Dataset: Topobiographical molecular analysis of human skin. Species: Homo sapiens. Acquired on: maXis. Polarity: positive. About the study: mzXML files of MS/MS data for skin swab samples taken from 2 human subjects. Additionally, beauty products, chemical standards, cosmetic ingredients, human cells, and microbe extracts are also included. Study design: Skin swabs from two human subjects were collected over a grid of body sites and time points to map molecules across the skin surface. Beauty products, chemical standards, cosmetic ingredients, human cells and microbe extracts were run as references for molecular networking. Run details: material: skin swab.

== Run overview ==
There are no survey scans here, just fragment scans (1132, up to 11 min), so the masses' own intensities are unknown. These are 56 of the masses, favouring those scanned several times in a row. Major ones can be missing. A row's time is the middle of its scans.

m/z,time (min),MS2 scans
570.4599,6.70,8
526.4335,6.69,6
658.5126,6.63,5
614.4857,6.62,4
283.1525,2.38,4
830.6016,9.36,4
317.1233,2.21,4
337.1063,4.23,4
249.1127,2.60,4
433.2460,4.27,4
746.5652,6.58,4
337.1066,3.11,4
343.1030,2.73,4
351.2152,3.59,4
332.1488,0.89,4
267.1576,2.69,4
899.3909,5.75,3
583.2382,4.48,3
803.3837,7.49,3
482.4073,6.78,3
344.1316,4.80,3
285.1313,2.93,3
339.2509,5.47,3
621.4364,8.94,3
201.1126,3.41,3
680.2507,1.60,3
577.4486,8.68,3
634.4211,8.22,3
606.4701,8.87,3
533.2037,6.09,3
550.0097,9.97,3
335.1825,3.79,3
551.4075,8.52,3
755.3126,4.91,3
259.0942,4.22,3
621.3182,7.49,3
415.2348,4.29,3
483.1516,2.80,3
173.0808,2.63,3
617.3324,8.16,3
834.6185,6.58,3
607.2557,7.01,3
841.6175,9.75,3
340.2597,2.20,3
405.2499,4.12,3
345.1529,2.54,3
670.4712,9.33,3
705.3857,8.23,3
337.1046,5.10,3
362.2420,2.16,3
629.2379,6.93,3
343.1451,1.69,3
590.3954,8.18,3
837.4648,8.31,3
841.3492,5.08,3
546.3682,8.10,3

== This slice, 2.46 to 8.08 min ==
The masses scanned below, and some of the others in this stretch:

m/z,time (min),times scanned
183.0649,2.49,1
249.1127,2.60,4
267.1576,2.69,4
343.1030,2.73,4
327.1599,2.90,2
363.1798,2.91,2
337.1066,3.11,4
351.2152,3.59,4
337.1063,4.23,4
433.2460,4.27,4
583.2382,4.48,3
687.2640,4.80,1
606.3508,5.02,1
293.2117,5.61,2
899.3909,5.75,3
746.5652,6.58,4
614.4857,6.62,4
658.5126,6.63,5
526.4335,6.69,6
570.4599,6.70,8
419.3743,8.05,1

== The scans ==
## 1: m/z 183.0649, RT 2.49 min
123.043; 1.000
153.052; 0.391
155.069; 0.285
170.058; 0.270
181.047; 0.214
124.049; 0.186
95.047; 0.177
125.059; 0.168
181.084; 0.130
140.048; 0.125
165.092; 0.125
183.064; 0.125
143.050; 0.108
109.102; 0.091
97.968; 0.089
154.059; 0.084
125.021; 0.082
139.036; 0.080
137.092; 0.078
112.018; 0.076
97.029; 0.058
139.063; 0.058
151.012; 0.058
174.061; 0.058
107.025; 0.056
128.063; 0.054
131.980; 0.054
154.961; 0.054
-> Composition C9H11O4+; not identified further. Confidence 0.99.
Peaks: m/z 183.064 C9H11O4+ (precursor); m/z 155.069 C8H11O3+ (loss of CO); m/z 153.052 C8H9O3+ (loss of CH2O); m/z 139.036 C7H7O3+ (loss of C2H4O); m/z 125.059 C7H9O2+ (loss of C2H2O2); m/z 123.043 C7H7O2+ (loss of C2H4O2); m/z 97.029 C5H5O2+ (loss of C4H6O2); m/z 95.047 C6H7O+ (loss of C3H4O3)
Possible structures for C9H10O4 [M+H]+ (probability): Syringaldehyde, COc1cc(C=O)cc(OC)c1O, p=25%; something else, p=75%

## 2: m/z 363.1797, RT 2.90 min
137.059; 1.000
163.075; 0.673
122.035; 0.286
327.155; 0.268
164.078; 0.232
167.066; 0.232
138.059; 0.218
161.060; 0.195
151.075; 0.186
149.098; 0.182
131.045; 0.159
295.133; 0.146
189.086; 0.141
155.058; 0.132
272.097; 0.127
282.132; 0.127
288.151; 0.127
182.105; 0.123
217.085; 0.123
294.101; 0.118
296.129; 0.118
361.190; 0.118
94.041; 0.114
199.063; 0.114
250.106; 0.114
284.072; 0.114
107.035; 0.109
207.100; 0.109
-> [M+H]+ of C20H26O6; a weak lead is Secoisolariciresinol, COc1cc(CC(CO)C(CO)Cc2ccc(O)c(OC)c2)ccc1O or something close to it. Confidence 0.55.
Peaks: m/z 327.155 C20H23O4+ (loss of 2 H2O); m/z 295.133 C19H19O3+; m/z 217.085 C13H13O3+; m/z 207.100 C12H15O3+; m/z 163.075 C10H11O2+; m/z 161.060 C10H9O2+; m/z 151.075 C9H11O2+; m/z 137.059 C8H9O2+
Possible structures for C20H26O6 [M+H]+ (probability): Secoisolariciresinol, COc1cc(CC(CO)C(CO)Cc2ccc(O)c(OC)c2)ccc1O, p=34%; Tetrahydrodehydrodiconiferyl alcohol, COc1cc(CC(CO)c2cc(CCCO)cc(OC)c2O)ccc1O, p=10%; COc1cc(CC(CO)C(CO)Cc2ccc(O)c(CO)c2)ccc1O, p=7%; Ligraminol E, COc1cc(CC(CO)Oc2ccc(CCCO)cc2OC)ccc1O, p=3%; something else, p=46%

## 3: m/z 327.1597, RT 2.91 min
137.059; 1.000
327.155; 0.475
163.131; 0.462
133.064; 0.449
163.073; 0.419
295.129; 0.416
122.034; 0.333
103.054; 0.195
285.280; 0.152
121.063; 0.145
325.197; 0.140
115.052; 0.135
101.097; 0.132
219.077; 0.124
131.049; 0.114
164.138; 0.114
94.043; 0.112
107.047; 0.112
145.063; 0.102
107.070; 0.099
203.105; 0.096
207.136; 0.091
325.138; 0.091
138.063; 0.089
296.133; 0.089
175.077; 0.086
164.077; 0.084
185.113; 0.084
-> Appears at about the same time as scan 2, and the two masses fit one molecule, C20H26O6, as [M+H]+ there and [M+H-2H2O]+ here. The ion is then C20H23O4+.
Peaks: m/z 327.155 C20H23O4+ (precursor); m/z 295.129 C19H19O3+ (loss of CH4O); m/z 207.136 C13H19O2+; m/z 203.105 C13H15O2+; m/z 163.073 C10H11O2+; m/z 145.063 C10H9O+; m/z 137.059 C8H9O2+; m/z 133.064 C9H9O+; m/z 131.049 C9H7O+; m/z 121.063 C8H9O+; m/z 115.052 C9H7+; m/z 107.070 C4H11O3+; m/z 107.047 C7H7O+; m/z 103.054 C8H7+

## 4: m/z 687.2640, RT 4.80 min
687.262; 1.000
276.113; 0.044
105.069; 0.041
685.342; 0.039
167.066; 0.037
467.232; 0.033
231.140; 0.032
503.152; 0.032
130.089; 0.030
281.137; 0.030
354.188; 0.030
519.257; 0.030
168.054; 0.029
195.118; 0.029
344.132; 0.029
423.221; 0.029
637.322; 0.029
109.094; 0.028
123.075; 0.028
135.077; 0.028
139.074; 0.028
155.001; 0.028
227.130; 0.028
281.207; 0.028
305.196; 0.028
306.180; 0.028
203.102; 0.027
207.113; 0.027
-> Composition C30H48KO15+; not identified further. This ion alone may not settle the call. Confidence 0.91.
Peaks: m/z 687.262 C30H48KO15+ (precursor); m/z 503.152 C20H32KO12+; m/z 423.221 C19H35O10+; m/z 305.196 C15H29O6+; m/z 281.207 C17H29O3+; m/z 281.137 C15H21O5+; m/z 195.118 C15H15+; m/z 139.074 C8H11O2+; m/z 105.069 C8H9+

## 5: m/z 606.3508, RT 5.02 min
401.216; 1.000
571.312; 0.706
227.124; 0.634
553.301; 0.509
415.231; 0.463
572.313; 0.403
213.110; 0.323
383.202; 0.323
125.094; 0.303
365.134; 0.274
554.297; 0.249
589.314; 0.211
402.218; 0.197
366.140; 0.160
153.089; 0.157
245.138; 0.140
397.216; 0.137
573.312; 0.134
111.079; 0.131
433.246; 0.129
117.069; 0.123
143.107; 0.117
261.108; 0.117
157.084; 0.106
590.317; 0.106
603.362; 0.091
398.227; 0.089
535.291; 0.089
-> Composition C29H52NO12+; not identified further. Confidence 0.98.
Peaks: m/z 589.314 C29H49O12+ (loss of NH3); m/z 571.312 C29H47O11+ (loss of H2O + NH3); m/z 554.297 C28H44NO10+; m/z 553.301 C29H45O10+ (loss of 2 H2O + NH3); m/z 535.291 C29H43O9+; m/z 415.231 C21H35O8+; m/z 401.216 C20H33O8+; m/z 397.216 C21H33O7+; m/z 383.202 C20H31O7+; m/z 366.140 C14H24NO10+; m/z 261.108 C15H17O4+; m/z 245.138 C12H21O5+; m/z 227.124 C12H19O4+; m/z 213.110 C11H17O4+; m/z 157.084 C8H13O3+; m/z 153.089 C9H13O2+; m/z 143.107 C8H15O2+; m/z 125.094 C8H13O+; m/z 117.069 C9H9+; m/z 111.079 C7H11O+

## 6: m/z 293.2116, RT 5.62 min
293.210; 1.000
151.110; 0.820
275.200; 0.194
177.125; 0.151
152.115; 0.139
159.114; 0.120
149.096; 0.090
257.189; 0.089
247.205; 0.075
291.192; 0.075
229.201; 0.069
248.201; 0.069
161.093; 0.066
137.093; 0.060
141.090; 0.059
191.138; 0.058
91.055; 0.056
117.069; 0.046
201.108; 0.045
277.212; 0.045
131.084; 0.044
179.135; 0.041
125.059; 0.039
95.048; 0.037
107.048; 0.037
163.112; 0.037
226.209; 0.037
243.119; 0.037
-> Composition C18H29O3+; not identified further. Confidence 0.94.
Peaks: m/z 293.210 C18H29O3+ (precursor); m/z 275.200 C18H27O2+ (loss of H2O); m/z 257.189 C18H25O+ (loss of 2 H2O); m/z 247.205 C17H27O+ (loss of CH2O2); m/z 177.125 C12H17O+; m/z 163.112 C11H15O+; m/z 161.093 C11H13O+; m/z 159.114 C12H15+; m/z 151.110 C10H15O+; m/z 149.096 C10H13O+; m/z 141.090 C8H13O2+; m/z 131.084 C10H11+; m/z 125.059 C7H9O2+; m/z 117.069 C9H9+; m/z 107.048 C7H7O+; m/z 95.048 C6H7O+; m/z 91.055 C7H7+

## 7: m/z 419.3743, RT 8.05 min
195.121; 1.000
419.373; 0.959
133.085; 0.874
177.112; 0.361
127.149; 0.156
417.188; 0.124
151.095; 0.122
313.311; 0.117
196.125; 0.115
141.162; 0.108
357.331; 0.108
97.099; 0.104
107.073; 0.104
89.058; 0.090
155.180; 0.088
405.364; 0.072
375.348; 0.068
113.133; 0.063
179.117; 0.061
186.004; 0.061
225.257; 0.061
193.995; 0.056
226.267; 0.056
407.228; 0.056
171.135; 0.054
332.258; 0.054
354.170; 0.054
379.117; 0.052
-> Composition C24H51O5+; not identified further. Possibly formed in the source. Confidence 0.99.
Peaks: m/z 419.373 C24H51O5+ (precursor); m/z 375.348 C22H47O4+ (loss of C2H4O); m/z 357.331 C22H45O3+ (loss of C2H6O2); m/z 313.311 C20H41O2+; m/z 225.257 C16H33+; m/z 195.121 C8H19O5+; m/z 155.180 C11H23+; m/z 151.095 C6H15O4+; m/z 141.162 C10H21+; m/z 127.149 C9H19+; m/z 113.133 C8H17+; m/z 97.099 C7H13+

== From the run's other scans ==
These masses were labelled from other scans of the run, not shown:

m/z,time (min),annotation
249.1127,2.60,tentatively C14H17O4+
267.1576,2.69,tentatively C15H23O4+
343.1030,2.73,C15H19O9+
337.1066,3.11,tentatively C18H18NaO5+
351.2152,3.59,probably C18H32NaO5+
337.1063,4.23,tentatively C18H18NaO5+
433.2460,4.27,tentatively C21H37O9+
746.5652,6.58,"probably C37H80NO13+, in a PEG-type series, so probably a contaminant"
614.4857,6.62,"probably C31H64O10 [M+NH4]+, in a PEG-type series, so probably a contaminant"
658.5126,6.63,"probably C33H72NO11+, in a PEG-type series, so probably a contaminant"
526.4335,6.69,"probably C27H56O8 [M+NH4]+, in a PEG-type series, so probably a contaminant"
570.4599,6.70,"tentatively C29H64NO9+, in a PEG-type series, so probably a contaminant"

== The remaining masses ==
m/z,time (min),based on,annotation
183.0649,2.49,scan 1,C9H11O4+
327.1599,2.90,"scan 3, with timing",probably [M+H-2H2O]+ of the molecule that gives 363.1798 (tentatively Secoisolariciresinol or an isomer)
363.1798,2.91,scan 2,"tentatively Secoisolariciresinol or an isomer, C20H26O6 [M+H]+"
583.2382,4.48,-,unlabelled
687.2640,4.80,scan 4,probably C30H48KO15+
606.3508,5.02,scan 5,C29H52NO12+
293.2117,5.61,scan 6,C18H29O3+
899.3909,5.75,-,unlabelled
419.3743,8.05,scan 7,C24H51O5+

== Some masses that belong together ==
- At 2.91 min, 2 masses probably come from one molecule, tentatively Secoisolariciresinol or an isomer (C20H26O6): 363.1798 [M+H]+ and 327.1599 [M+H-2H2O]+.